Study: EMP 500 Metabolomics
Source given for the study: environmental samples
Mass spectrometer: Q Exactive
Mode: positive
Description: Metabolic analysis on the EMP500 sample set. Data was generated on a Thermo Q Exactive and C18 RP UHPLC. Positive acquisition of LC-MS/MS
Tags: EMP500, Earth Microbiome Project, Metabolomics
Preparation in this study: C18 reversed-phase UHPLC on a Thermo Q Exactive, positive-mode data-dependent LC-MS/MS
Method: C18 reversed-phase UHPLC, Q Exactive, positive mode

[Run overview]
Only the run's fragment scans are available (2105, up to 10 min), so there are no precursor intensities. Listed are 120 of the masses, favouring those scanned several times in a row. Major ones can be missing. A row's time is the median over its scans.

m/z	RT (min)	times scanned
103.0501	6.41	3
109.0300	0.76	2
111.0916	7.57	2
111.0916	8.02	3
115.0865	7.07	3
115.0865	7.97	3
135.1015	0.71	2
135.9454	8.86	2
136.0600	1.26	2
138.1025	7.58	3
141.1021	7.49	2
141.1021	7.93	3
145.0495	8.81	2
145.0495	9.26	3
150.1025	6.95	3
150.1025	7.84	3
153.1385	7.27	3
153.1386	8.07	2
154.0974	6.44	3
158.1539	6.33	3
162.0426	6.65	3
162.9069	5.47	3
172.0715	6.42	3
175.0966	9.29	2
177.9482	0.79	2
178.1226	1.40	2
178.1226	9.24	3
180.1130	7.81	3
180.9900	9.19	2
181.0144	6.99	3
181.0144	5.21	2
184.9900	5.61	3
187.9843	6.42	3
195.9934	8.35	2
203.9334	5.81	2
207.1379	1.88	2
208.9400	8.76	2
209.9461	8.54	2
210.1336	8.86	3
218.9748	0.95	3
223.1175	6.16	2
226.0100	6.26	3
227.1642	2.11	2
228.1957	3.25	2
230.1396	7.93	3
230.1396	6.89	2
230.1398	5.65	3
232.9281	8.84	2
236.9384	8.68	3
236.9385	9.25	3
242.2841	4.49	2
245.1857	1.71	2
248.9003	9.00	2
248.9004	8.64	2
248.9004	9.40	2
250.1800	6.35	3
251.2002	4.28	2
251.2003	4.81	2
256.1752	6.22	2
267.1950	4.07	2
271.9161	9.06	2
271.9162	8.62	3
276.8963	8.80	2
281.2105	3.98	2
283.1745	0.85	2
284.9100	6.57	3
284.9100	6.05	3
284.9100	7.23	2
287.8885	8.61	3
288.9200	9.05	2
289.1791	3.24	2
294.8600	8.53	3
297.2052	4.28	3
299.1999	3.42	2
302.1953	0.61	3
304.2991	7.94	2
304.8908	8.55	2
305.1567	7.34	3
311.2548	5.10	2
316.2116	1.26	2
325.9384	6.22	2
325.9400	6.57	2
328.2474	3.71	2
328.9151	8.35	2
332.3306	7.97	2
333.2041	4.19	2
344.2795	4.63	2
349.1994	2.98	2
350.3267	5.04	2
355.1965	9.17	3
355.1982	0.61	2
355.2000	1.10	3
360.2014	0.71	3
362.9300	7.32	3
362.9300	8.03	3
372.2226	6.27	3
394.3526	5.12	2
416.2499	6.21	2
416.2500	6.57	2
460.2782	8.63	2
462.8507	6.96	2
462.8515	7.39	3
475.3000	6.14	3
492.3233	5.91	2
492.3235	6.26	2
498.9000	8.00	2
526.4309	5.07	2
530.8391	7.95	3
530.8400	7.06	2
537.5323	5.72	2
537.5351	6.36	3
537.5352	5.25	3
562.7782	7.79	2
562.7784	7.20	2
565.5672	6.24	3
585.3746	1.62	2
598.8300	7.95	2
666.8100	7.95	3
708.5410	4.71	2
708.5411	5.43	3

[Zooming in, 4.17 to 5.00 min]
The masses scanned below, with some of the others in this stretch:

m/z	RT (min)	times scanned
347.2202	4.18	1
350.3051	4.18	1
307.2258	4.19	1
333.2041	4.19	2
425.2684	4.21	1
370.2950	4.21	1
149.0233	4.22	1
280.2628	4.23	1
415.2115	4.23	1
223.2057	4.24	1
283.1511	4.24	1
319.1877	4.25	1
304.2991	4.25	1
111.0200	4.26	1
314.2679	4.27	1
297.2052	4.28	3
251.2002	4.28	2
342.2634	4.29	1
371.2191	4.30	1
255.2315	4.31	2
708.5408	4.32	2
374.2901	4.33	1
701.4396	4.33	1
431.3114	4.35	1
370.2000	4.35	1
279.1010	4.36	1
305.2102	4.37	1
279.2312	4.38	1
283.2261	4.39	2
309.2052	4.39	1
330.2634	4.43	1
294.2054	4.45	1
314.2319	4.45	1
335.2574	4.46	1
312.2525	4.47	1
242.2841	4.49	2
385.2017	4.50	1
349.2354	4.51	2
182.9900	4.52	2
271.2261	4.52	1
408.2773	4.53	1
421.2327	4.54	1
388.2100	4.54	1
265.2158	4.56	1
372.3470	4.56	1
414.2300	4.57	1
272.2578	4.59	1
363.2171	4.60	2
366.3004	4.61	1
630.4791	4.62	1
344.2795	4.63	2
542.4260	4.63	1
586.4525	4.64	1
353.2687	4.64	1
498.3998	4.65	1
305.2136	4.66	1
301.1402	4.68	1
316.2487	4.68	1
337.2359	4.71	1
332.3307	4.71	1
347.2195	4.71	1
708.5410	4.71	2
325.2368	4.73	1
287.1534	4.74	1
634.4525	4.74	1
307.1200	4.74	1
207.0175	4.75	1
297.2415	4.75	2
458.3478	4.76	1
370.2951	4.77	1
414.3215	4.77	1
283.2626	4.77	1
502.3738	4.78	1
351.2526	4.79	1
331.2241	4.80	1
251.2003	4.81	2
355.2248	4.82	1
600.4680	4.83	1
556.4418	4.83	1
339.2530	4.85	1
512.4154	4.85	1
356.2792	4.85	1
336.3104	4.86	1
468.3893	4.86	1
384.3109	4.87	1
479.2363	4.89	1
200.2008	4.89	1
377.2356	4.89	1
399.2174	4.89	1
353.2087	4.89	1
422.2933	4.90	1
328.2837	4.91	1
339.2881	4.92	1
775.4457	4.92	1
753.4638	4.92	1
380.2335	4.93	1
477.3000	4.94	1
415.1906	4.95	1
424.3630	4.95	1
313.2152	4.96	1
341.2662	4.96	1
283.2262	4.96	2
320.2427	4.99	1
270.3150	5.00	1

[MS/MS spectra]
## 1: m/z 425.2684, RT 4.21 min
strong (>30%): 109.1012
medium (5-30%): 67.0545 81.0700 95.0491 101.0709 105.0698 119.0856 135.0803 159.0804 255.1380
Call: Tentatively Apo-10a(2)-fucoxanthinal, CC(C=CC=O)=CC=CC=C(C)C=CC=C(C)C(=O)CC12OC1(C)CC(O)CC2(C)C or a related isomer (C27H36O4, [M+H]+). Likely class: Prenol lipids.
Assigned peaks: 255.1380: C17H19O2+ loss of C10H18O2 | 159.0804: C11H11O+ | 135.0803: C9H11O+ | 119.0856: C9H11+ | 109.1012: C8H13+ | 105.0698: C8H9+ | 95.0491: C6H7O+ | 81.0700: C6H9+ | 67.0545: C5H7+
Candidates for C27H36O4 [M+H]+, with the chance of each: 0.40 Apo-10a(2)-fucoxanthinal, CC(C=CC=O)=CC=CC=C(C)C=CC=C(C)C(=O)CC12OC1(C)CC(O)CC2(C)C | 0.05 CC(C=CC=O)=CC=CC=C(C)C=CC=C(C)C(=O)CC(=O)C1(C)CC(O)CC1(C)C (in silico) | 0.55 something else

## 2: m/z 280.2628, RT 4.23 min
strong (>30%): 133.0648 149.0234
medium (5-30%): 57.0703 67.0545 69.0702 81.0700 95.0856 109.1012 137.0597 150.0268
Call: Composition C18H34NO+; not identified further.

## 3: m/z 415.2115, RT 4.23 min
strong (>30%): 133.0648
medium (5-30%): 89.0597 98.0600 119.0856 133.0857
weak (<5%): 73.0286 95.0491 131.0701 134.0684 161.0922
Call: Tentatively Dimethyldibenzylidene sorbitol, Cc1ccc(C2OC3COC(c4ccc(C)c(C)c4)OC3C(C(O)CO)O2)cc1C or a related isomer (C24H30O6, [M+H]+).
Assigned peaks: 133.0648: C9H9O+ | 131.0701: C6H11O3+ | 119.0856: C9H11+ | 95.0491: C6H7O+
Candidates for C24H30O6 [M+H]+, with the chance of each: 0.32 Dimethyldibenzylidene sorbitol, Cc1ccc(C2OC3COC(c4ccc(C)c(C)c4)OC3C(C(O)CO)O2)cc1C | 0.08 CCc1ccc(C2OC3COC(c4ccc(CC)cc4)OC3C(C(O)CO)O2)cc1 | 0.06 Cc1ccc(C2OC3COC(c4ccc(C)cc4C)OC3C(C(O)CO)O2)c(C)c1 | 0.05 Cc1cc(C)cc(C2OC3COC(c4cc(C)cc(C)c4)OC3C(C(O)CO)O2)c1 | 0.04 Cc1ccc(C2OCC(C(O)C(O)C3COC(c4ccc(C)c(C)c4)O3)O2)cc1C | 0.45 something else

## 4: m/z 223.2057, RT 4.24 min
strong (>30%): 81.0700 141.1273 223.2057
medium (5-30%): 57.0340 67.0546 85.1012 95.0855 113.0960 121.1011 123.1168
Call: Composition C15H27O+; not identified further.
Assigned peaks: 223.2057: C15H27O+ (precursor) | 141.1273: C9H17O+ loss of C6H10 | 123.1168: C9H15+ loss of C6H12O | 121.1011: C9H13+ loss of C6H14O | 113.0960: C7H13O+ loss of C8H14 | 95.0855: C7H11+ loss of C8H16O | 85.1012: C6H13+ loss of C9H14O | 81.0700: C6H9+ loss of C9H18O | 67.0546: C5H7+ loss of C10H20O | 57.0340: C3H5O+ loss of C12H22

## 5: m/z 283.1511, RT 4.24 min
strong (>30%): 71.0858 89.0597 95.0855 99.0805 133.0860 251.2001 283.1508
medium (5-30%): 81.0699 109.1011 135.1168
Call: Ion C13H24NaO5+, likely [M+Na]+ of C13H24O5; structure open. This ion alone may not settle the call.
Assigned peaks: 283.1508: C13H24NaO5+ (precursor) | 135.1168: C10H15+ | 133.0860: C6H13O3+ loss of C7H11NaO2 | 109.1011: C8H13+ loss of C5H11NaO5 | 99.0805: C6H11O+ loss of C7H13NaO4 | 95.0855: C7H11+ loss of C6H13NaO5 | 89.0597: C4H9O2+ loss of C9H15NaO3 | 81.0699: C6H9+ | 71.0858: C5H11+

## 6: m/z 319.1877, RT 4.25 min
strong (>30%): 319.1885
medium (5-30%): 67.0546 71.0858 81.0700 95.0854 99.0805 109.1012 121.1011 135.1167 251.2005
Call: Tentative composition C17H28NaO4+.
Assigned peaks: 319.1885: C17H28NaO4+ (precursor) | 251.2005: C16H27O2+ loss of CHNaO2 | 135.1167: C10H15+ loss of C7H13NaO4 | 121.1011: C9H13+ loss of C8H15NaO4 | 109.1012: C8H13+ | 99.0805: C6H11O+ | 95.0854: C7H11+ | 81.0700: C6H9+ | 71.0858: C5H11+ | 67.0546: C5H7+

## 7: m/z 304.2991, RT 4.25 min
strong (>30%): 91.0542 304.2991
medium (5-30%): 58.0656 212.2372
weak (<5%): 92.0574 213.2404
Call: Tentatively Benzododecinium, CCCCCCCCCCCC[N+](C)(C)Cc1ccccc1 or a related isomer (C21H38N, [M]+). Likely class: Benzene and substituted derivatives.
Assigned peaks: 304.2991: C21H38N+ (precursor) | 212.2372: C14H30N+ loss of C7H8 | 91.0542: C7H7+ | 58.0656: C3H8N+

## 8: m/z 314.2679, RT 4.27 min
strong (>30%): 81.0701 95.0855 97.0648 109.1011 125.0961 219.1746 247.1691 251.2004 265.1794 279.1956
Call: Tentative composition C18H36NO3+. A better scan would help confirm this.
Assigned peaks: 251.2004: C16H27O2+ | 219.1746: C15H23O+ | 125.0961: C8H13O+ loss of C10H23NO2 | 109.1011: C8H13+ | 97.0648: C6H9O+ | 95.0855: C7H11+ | 81.0701: C6H9+

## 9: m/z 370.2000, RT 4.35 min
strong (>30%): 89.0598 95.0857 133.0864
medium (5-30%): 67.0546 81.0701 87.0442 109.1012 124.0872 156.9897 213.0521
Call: Tentative composition C22H28NO4+. A better scan would help confirm this.
Assigned peaks: 109.1012: C8H13+ | 95.0857: C7H11+ | 87.0442: C4H7O2+ | 81.0701: C6H9+ | 67.0546: C5H7+

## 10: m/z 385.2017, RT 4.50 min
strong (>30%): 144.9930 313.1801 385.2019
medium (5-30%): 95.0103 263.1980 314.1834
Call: Tentative composition C18H34NaO5S+.
Assigned peaks: 385.2019: C18H34NaO5S+ (precursor) | 313.1801: C15H30NaO3S+ loss of C3H4O2 | 263.1980: C15H28NaO2+ loss of C3H6O3S | 144.9930: C3H6NaO3S+ | 95.0103: C3H4NaO2+
Candidates for C18H34O5S [M+Na]+, with the chance of each: 0.13 CCCCCCCCCCCCOC(=O)CCS(=O)CCC(=O)O (in silico) | 0.87 something else

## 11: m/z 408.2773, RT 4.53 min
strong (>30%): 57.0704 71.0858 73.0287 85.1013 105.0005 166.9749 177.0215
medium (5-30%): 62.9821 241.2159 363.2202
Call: Tentative composition C20H42NO5S+.
Assigned peaks: 363.2202: C18H35O5S+ loss of C2H7N | 241.2159: C15H29O2+ loss of C5H13NO3S | 177.0215: C6H9O4S+ | 105.0005: C3H5O2S+ | 85.1013: C6H13+ | 73.0287: C3H5O2+ | 71.0858: C5H11+ | 57.0704: C4H9+

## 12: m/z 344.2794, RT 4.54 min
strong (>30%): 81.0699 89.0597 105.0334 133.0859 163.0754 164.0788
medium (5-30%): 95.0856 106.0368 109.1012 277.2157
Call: Ion C19H38NO4+, likely [M+NH4]+ of C19H34O4; structure open.
Assigned peaks: 277.2157: C18H29O2+ | 163.0754: C10H11O2+ | 109.1012: C8H13+ | 105.0334: C7H5O+ | 95.0856: C7H11+ | 81.0699: C6H9+

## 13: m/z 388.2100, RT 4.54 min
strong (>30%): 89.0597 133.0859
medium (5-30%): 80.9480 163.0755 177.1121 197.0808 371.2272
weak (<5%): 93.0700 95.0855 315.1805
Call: Tentative composition C22H30NO5+.
Assigned peaks: 197.0808: C10H13O4+ loss of C12H17NO | 163.0755: C10H11O2+

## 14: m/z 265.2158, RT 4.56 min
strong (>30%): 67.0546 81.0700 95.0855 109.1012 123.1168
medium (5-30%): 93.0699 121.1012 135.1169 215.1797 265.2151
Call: Tentatively the lipid FA 16:3 methyl ester (C17H28O2, [M+H]+).
Assigned peaks: 265.2151: C17H29O2+ (precursor) | 215.1797: C16H23+ | 135.1169: C10H15+ loss of C7H14O2 | 123.1168: C9H15+ loss of C8H14O2 | 121.1012: C9H13+ loss of C8H16O2 | 109.1012: C8H13+ loss of C9H16O2 | 95.0855: C7H11+ loss of C10H18O2 | 93.0699: C7H9+ loss of C10H20O2 | 81.0700: C6H9+ loss of C11H20O2 | 67.0546: C5H7+ loss of C12H22O2

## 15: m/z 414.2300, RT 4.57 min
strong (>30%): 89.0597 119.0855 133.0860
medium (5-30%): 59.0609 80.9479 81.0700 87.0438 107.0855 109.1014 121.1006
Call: Low-mass fragments fit 133.0860 C6H13O3+, 121.1006 C9H13+, 119.0855 C9H11+, 109.1014 C8H13+, 107.0855 C8H11+, 89.0597 C4H9O2+, 87.0438 C4H7O2+, 81.0700 C6H9+, 59.0609 C2H7N2+. Possible markers: 133.0860 (polyethylene glycol unit), 89.0597 (polyethylene glycol unit). Tentative formulas, best first: C21H36NO5S+ 0.33. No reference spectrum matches.

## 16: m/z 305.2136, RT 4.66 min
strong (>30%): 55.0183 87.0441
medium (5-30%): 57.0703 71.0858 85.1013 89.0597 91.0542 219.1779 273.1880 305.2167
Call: Mass differences fit CH4O to 273.1880. Tentative formulas, best first: C16H33O3S+ 0.64. The first would be C16H32O3S as [M+H]+. If C16H33O3S+: peaks explained: 273.1880 C15H29O2S+, 219.1779 C12H27OS+, 91.0542 C7H7+, 87.0441 C4H7O2+, 85.1013 C6H13+, 71.0858 C5H11+, 57.0703 C4H9+, 55.0183 C3H3O+. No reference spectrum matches.

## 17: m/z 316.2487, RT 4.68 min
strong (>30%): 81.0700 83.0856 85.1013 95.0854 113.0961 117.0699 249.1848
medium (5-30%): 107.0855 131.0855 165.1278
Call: Ion C17H34NO4+, likely [M+NH4]+ of C17H30O4; structure open. A better scan would help confirm this.
Assigned peaks: 249.1848: C16H25O2+ | 165.1278: C11H17O+ | 131.0855: C10H11+ | 117.0699: C9H9+ | 113.0961: C7H13O+ | 107.0855: C8H11+ | 95.0854: C7H11+ | 85.1013: C6H13+ | 83.0856: C6H11+ | 81.0700: C6H9+

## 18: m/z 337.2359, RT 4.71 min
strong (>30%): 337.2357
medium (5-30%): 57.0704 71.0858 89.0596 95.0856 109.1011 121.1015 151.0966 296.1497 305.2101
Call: Tentative composition C20H33O4+.
Assigned peaks: 337.2357: C20H33O4+ (precursor) | 305.2101: C19H29O3+ loss of CH4O | 151.0966: C6H15O4+ loss of C14H18 | 121.1015: C9H13+ | 109.1011: C8H13+ | 95.0856: C7H11+ | 71.0858: C5H11+ | 57.0704: C4H9+

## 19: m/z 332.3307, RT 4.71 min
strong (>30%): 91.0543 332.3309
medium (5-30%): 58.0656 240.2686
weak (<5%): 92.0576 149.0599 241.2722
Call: Composition C23H42N+; not identified further. Likely class: Benzene and substituted derivatives.
Assigned peaks: 332.3309: C23H42N+ (precursor) | 240.2686: C16H34N+ loss of C7H8 | 91.0543: C7H7+ | 58.0656: C3H8N+

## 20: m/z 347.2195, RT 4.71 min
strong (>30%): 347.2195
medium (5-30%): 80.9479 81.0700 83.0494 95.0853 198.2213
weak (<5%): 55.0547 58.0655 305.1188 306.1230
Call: Tentative composition C19H32NaO4+.
Assigned peaks: 347.2195: C19H32NaO4+ (precursor) | 95.0853: C7H11+ | 83.0494: C5H7O+ | 81.0700: C6H9+ | 55.0547: C4H7+

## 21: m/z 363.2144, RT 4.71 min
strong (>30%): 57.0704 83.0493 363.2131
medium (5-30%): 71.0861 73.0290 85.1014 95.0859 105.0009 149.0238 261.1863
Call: Tentative composition C19H32NaO5+. This ion alone may not settle the call.
Assigned peaks: 363.2131: C19H32NaO5+ (precursor) | 149.0238: C8H5O3+ | 95.0859: C7H11+ | 85.1014: C6H13+ | 83.0493: C5H7O+ | 73.0290: C3H5O2+ | 71.0861: C5H11+ | 57.0704: C4H9+

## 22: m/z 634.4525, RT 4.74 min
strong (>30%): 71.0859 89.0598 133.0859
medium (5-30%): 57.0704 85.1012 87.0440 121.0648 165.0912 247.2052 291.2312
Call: Neutral formula C33H60O10 ([M+NH4]+); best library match Nonoxynol-9, SMILES CCCCCCCCCc1ccc(OCCOCCOCCOCCOCCOCCOCCOCCOCCO)cc1. (Phenol ethers).
Assigned peaks: 291.2312: C19H31O2+ (piece *CCOCCOc1ccc(CCCCCCCCC)cc1) | 247.2052: C17H27O+ (piece *CCOc1ccc(CCCCCCCCC)cc1) | 165.0912: C10H13O2+ | 133.0859: C6H13O3+ (piece *CCOCCOCCO) | 121.0648: C8H9O+ | 89.0598: C4H9O2+ (piece *CCOCCO) | 87.0440: C4H7O2+ | 85.1012: C6H13+ (piece *CCCCCC) | 71.0859: C5H11+ (piece *CCCCC) | 57.0704: C4H9+ (piece *CCCC)

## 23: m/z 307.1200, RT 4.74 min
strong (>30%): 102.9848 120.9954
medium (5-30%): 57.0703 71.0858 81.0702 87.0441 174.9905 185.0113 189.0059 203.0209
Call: Low-mass fragments fit 87.0441 C4H7O2+, 81.0702 C6H9+, 71.0858 C5H11+, 57.0703 C4H9+. No formula scored well. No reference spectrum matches.

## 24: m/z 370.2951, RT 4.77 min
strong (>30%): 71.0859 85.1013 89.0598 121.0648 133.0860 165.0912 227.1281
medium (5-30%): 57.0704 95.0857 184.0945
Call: Ion C21H40NO4+, likely [M+NH4]+ of C21H36O4; structure open.
Assigned peaks: 227.1281: C12H19O4+ loss of C9H21N | 165.0912: C10H13O2+ | 121.0648: C8H9O+ | 95.0857: C7H11+ | 85.1013: C6H13+ | 71.0859: C5H11+ | 57.0704: C4H9+

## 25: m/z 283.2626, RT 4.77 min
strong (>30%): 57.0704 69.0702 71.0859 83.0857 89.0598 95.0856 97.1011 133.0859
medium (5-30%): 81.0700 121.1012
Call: Composition C18H35O2+; not identified further.
Assigned peaks: 121.1012: C9H13+ | 97.1011: C7H13+ loss of C11H22O2 | 95.0856: C7H11+ loss of C11H24O2 | 83.0857: C6H11+ | 81.0700: C6H9+ | 71.0859: C5H11+ | 69.0702: C5H9+ | 57.0704: C4H9+

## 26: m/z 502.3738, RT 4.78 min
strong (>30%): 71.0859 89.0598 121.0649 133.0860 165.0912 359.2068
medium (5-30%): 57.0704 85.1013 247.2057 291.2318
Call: Composition C27H52NO7+; not identified further. Likely class: Benzene and substituted derivatives.
Assigned peaks: 359.2068: C18H31O7+ loss of C9H21N | 247.2057: C17H27O+ | 165.0912: C10H13O2+ | 121.0649: C8H9O+ | 85.1013: C6H13+ | 71.0859: C5H11+ | 57.0704: C4H9+

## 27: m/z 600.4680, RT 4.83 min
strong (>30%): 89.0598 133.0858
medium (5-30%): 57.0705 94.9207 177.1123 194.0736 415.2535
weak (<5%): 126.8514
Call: Likely Polidocanol, CCCCCCCCCCCCOCCOCCOCCOCCOCCOCCOCCOCCOCCO or a close isomer (C30H62O10, [M+NH4]+).
Assigned peaks: 415.2535: C18H39O10+ loss of C12H27N | 177.1123: C8H17O4+ | 133.0858: C6H13O3+ | 89.0598: C4H9O2+ | 57.0705: C4H9+

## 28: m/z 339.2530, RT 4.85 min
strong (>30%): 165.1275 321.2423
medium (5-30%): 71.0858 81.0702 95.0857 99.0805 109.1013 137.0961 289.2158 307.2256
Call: Composition C20H35O4+; not identified further.
Assigned peaks: 321.2423: C20H33O3+ loss of H2O | 307.2256: C19H31O3+ loss of CH4O | 289.2158: C19H29O2+ | 165.1275: C11H17O+ loss of C9H18O3 | 137.0961: C9H13O+ | 109.1013: C8H13+ | 99.0805: C6H11O+ | 95.0857: C7H11+ | 81.0702: C6H9+ | 71.0858: C5H11+

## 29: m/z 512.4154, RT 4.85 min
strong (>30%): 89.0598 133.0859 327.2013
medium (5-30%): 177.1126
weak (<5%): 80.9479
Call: Ion C26H58NO8+, likely [M+NH4]+ of C26H54O8; structure open. Likely class: Organooxygen compounds.
Assigned peaks: 327.2013: C14H31O8+ loss of C12H27N | 177.1126: C8H17O4+ | 133.0859: C6H13O3+ | 89.0598: C4H9O2+

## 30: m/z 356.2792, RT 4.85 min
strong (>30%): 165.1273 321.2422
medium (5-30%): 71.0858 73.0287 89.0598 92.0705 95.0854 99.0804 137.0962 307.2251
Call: Ion C20H38NO4+, likely [M+NH4]+ of C20H34O4; structure open.
Assigned peaks: 321.2422: C20H33O3+ loss of H2O + NH3 | 165.1273: C11H17O+ loss of C9H21NO3 | 137.0962: C9H13O+ | 99.0804: C6H11O+ | 95.0854: C7H11+ | 73.0287: C3H5O2+ | 71.0858: C5H11+

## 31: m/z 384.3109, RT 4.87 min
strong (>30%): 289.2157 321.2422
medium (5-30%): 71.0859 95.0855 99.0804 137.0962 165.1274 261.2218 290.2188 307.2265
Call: Ion C22H42NO4+, likely [M+NH4]+ of C22H38O4; structure open.
Assigned peaks: 321.2422: C20H33O3+ | 307.2265: C19H31O3+ | 289.2157: C19H29O2+ | 165.1274: C11H17O+ | 137.0962: C9H13O+ | 99.0804: C6H11O+ | 95.0855: C7H11+ | 71.0859: C5H11+

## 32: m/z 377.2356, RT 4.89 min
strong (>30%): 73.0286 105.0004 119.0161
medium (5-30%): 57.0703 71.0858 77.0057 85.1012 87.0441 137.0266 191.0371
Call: Ion C19H37O5S+, likely [M+H]+ of C19H36O5S; structure open. Likely class: Carboxylic acids and derivatives.
Assigned peaks: 191.0371: C7H11O4S+ loss of C12H26O | 137.0266: C4H9O3S+ | 119.0161: C4H7O2S+ | 105.0004: C3H5O2S+ | 87.0441: C4H7O2+ | 85.1012: C6H13+ | 77.0057: C2H5OS+ | 73.0286: C3H5O2+ | 71.0858: C5H11+ | 57.0703: C4H9+

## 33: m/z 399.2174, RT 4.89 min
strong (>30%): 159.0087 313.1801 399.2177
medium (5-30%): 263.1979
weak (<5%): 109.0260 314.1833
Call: Tentative composition C19H36NaO5S+.
Assigned peaks: 399.2177: C19H36NaO5S+ (precursor) | 313.1801: C15H30NaO3S+ loss of C4H6O2 | 263.1979: C15H28NaO2+ loss of C4H8O3S | 159.0087: C4H8NaO3S+ | 109.0260: C4H6NaO2+

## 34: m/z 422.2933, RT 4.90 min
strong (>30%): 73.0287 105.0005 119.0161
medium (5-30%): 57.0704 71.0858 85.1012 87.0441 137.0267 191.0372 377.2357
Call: Ion C21H44NO5S+, likely [M+NH4]+ of C21H40O5S; structure open. Likely class: Carboxylic acids and derivatives.
Assigned peaks: 377.2357: C19H37O5S+ loss of C2H7N | 191.0372: C7H11O4S+ | 137.0267: C4H9O3S+ | 119.0161: C4H7O2S+ | 105.0005: C3H5O2S+ | 87.0441: C4H7O2+ | 85.1012: C6H13+ | 73.0287: C3H5O2+ | 71.0858: C5H11+ | 57.0704: C4H9+

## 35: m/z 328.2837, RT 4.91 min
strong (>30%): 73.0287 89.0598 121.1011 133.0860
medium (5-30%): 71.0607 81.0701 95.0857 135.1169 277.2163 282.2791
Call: Composition C19H38NO3+; not identified further.
Assigned peaks: 282.2791: C18H36NO+ loss of CH2O2 | 135.1169: C10H15+ | 121.1011: C9H13+ | 95.0857: C7H11+ | 81.0701: C6H9+ | 73.0287: C3H5O2+

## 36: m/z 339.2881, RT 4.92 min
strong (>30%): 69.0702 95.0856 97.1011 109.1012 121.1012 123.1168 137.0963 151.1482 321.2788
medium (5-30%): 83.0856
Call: Composition C21H39O3+; not identified further.
Assigned peaks: 321.2788: C21H37O2+ loss of H2O | 151.1482: C11H19+ loss of C10H20O3 | 137.0963: C9H13O+ | 123.1168: C9H15+ | 121.1012: C9H13+ | 109.1012: C8H13+ | 97.1011: C7H13+ | 95.0856: C7H11+ | 83.0856: C6H11+ | 69.0702: C5H9+

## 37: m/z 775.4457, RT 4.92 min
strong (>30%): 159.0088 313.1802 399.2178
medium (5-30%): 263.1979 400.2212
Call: Elutes with scan 32, and together they fit one molecule, C19H36O5S, as [M+H]+ there and [2M+Na]+ here. That would make the ion C38H72NaO10S2+.
Assigned peaks: 263.1979: C15H28NaO2+ | 159.0088: C4H8NaO3S+

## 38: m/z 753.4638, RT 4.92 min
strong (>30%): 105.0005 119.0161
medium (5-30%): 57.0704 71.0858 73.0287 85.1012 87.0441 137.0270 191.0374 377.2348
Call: Appears at about the same time as scan 32, and the two masses fit one molecule, C19H36O5S, as [M+H]+ there and [2M+H]+ here. Going by this scan only: Low-mass fragments fit 87.0441 C4H7O2+, 85.1012 C6H13+, 73.0287 C3H5O2+, 71.0858 C5H11+, 57.0704 C4H9+. No formula scored well. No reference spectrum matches.

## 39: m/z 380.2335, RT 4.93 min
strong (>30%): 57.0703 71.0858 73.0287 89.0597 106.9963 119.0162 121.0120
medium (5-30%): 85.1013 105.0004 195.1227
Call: Low-mass fragments fit 89.0597 C4H9O2+, 85.1013 C6H13+, 73.0287 C3H5O2+, 71.0858 C5H11+, 57.0703 C4H9+. Possible markers: 89.0597 (polyethylene glycol unit). No formula scored well. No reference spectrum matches.

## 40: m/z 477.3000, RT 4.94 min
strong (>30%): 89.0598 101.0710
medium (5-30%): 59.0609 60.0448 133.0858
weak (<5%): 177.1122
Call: Low-mass fragments fit 133.0858 C6H13O3+, 101.0710 C4H9N2O+, 89.0598 C4H9O2+, 60.0448 C2H6NO+, 59.0609 C2H7N2+. Possible markers: 133.0858 (polyethylene glycol unit), 89.0598 (polyethylene glycol unit). No formula scored well. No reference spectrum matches.

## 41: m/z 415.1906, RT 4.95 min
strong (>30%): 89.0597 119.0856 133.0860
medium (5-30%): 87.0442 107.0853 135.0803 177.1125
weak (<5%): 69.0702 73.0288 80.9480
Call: Comes out with scan 32, and the two masses fit one molecule, C19H36O5S, as [M+H]+ there and [M+K]+ here. Going by this scan only: Low-mass fragments fit 135.0803 C9H11O+, 133.0860 C6H13O3+, 119.0856 C9H11+, 107.0853 C8H11+, 89.0597 C4H9O2+, 87.0442 C4H7O2+. Possible markers: 133.0860 (polyethylene glycol unit), 89.0597 (polyethylene glycol unit). No formula scored well. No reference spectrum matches.

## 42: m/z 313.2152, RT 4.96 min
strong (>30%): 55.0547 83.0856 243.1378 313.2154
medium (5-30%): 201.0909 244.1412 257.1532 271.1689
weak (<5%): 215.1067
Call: Composition C21H29O2+; not identified further.
Assigned peaks: 313.2154: C21H29O2+ (precursor) | 271.1689: C18H23O2+ loss of C3H6 | 257.1532: C17H21O2+ loss of C4H8 | 243.1378: C16H19O2+ loss of C5H10 | 215.1067: C14H15O2+ loss of C7H14 | 201.0909: C13H13O2+ loss of C8H16 | 83.0856: C6H11+ | 55.0547: C4H7+
Candidates for C21H28O2 [M+H]+, with the chance of each: 0.07 COc1cc2c(OC)cc3c(c2cc1C(C)C)CCCC3(C)C | 0.05 COc1cc2c3c(cc(OC)c2cc1C(C)C)C(C)(C)CCC3 | 0.05 COc1c(C(C)C)cc2ccc3c(c2c1OC)CCCC3(C)C | 0.03 COc1cc2c(cc1C(C)C)C(=O)C=C1C(C)(C)CCCC12C | 0.80 something else

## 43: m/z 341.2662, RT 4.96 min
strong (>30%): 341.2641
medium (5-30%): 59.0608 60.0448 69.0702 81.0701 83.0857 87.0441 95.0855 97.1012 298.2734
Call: Low-mass fragments fit 97.1012 C7H13+, 95.0855 C7H11+, 87.0441 C4H7O2+, 83.0857 C6H11+, 81.0701 C6H9+, 69.0702 C5H9+, 60.0448 C2H6NO+, 59.0608 C2H7N2+. No formula scored well. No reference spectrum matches.

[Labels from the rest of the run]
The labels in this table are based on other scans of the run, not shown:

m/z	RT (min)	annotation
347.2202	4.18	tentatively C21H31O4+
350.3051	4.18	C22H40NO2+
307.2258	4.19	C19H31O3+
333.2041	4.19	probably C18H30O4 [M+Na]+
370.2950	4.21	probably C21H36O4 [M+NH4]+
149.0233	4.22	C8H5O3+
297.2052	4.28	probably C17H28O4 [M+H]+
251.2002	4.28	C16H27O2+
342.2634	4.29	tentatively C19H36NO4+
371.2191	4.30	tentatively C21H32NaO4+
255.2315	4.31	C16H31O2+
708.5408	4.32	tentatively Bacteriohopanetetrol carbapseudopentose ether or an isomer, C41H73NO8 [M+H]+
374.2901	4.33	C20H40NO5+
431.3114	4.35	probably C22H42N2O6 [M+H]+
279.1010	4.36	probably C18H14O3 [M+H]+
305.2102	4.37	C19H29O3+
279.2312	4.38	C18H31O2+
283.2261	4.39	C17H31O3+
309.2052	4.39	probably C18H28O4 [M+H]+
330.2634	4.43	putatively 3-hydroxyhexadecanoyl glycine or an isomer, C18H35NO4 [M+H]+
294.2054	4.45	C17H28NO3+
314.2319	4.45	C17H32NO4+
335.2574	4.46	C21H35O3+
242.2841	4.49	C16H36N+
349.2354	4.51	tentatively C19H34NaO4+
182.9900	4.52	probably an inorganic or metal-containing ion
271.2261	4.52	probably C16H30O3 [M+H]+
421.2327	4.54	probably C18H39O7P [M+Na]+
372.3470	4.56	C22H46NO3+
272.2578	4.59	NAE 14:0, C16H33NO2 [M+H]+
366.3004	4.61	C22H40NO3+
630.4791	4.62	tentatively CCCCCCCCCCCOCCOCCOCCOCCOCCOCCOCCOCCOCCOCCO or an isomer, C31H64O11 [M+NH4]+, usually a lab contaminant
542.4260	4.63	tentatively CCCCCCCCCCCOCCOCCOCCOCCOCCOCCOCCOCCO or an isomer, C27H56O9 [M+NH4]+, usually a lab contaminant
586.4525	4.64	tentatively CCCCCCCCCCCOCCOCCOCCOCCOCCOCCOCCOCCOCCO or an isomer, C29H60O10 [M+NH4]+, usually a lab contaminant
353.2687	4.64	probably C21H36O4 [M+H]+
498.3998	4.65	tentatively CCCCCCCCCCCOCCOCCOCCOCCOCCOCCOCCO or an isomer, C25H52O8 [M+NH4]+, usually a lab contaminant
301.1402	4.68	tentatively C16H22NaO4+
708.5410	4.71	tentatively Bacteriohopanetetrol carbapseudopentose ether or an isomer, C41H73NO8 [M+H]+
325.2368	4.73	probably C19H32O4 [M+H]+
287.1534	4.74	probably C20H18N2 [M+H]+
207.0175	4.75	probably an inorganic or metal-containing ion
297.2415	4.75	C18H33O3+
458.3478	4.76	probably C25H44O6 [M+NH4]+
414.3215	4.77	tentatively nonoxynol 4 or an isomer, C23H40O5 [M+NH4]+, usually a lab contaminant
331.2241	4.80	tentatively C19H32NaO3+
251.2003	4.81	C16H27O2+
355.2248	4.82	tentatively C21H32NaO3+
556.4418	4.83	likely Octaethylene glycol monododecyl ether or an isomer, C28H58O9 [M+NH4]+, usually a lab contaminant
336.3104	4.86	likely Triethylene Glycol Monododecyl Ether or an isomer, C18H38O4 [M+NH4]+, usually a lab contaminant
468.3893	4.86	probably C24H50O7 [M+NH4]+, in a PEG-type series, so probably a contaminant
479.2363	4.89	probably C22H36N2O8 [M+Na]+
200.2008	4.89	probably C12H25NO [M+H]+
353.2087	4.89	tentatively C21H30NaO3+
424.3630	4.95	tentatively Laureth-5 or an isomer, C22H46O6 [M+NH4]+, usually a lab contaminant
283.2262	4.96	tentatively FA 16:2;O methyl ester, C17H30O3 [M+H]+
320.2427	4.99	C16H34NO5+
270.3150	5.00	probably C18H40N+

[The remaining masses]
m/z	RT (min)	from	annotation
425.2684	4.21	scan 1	tentatively Apo-10a(2)-fucoxanthinal or an isomer, C27H36O4 [M+H]+
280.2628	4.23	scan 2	probably C18H34NO+
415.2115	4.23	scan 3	tentatively Dimethyldibenzylidene sorbitol or an isomer, C24H30O6 [M+H]+
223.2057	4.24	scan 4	C15H27O+
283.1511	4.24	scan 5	probably C13H24O5 [M+Na]+
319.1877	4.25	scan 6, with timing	probably [M+Na]+ of the molecule that gives 297.2052 (C17H28O4)
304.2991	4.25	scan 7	tentatively Benzododecinium or an isomer, C21H38N [M]+, usually a lab contaminant
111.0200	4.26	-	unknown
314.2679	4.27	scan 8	tentatively C18H36NO3+
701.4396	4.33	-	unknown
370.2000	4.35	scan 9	tentatively C22H28NO4+
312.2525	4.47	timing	probably [M+H-H2O]+ of the molecule that gives 330.2634 (putatively 3-hydroxyhexadecanoyl glycine or an isomer)
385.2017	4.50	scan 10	tentatively C18H34NaO5S+
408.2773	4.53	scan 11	tentatively C20H42NO5S+
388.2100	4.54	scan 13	tentatively C22H30NO5+
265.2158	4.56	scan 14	tentatively FA 16:3 methyl ester, C17H28O2 [M+H]+
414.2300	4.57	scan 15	unknown
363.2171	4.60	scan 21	tentatively C19H32NaO5+
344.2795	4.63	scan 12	probably C19H34O4 [M+NH4]+
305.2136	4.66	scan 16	unknown
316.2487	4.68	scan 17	probably C17H30O4 [M+NH4]+
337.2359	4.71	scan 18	tentatively C20H33O4+
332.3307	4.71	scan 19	C23H42N+
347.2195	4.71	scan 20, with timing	probably [M+Na]+ of the molecule that gives 325.2368 (C19H32O4)
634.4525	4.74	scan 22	putatively Nonoxynol-9, C33H60O10 [M+NH4]+, usually a lab contaminant
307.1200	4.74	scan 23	unknown
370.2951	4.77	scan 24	probably C21H36O4 [M+NH4]+
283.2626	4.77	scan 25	C18H35O2+
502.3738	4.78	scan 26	C27H52NO7+
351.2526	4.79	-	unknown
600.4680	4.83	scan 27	likely Polidocanol or an isomer, C30H62O10 [M+NH4]+, usually a lab contaminant
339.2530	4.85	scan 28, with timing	probably [M+H]+ of the molecule that gives 356.2792 (C20H34O4)
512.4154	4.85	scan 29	probably C26H54O8 [M+NH4]+, in a PEG-type series, so probably a contaminant
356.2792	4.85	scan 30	probably C20H34O4 [M+NH4]+
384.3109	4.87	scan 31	probably C22H38O4 [M+NH4]+
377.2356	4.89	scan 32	probably C19H36O5S [M+H]+
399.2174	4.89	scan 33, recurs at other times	tentatively C19H36NaO5S+ (perhaps background, or a peak's tail)
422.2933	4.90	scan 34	probably C21H40O5S [M+NH4]+
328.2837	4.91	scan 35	C19H38NO3+
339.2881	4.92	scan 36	C21H39O3+
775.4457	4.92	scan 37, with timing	probably [2M+Na]+ of the molecule that gives 377.2356 (C19H36O5S)
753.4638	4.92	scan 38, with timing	probably [2M+H]+ of the molecule that gives 377.2356 (C19H36O5S)
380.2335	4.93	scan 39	unknown
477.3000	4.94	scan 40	unknown
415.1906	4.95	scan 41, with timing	probably [M+K]+ of the molecule that gives 377.2356 (C19H36O5S)
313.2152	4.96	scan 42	C21H29O2+
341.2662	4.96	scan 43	unknown

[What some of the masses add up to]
- At 4.28 min, 2 masses probably come from one molecule, C17H28O4: 297.2052 [M+H]+ and 319.1877 [M+Na]+.
- At 4.43 min, 2 masses probably come from one molecule, putatively 3-hydroxyhexadecanoyl glycine or an isomer (C18H35NO4): 330.2634 [M+H]+ and 312.2525 [M+H-H2O]+.
- At 4.73 min, 2 masses probably come from one molecule, C19H32O4: 325.2368 [M+H]+ and 347.2195 [M+Na]+.
- At 4.85 min, 2 masses probably come from one molecule, C20H34O4: 356.2792 [M+NH4]+ and 339.2530 [M+H]+.
- At 4.89 min, 4 masses probably come from one molecule, C19H36O5S: 377.2356 [M+H]+, 415.1906 [M+K]+, 753.4638 [2M+H]+ and 775.4457 [2M+Na]+.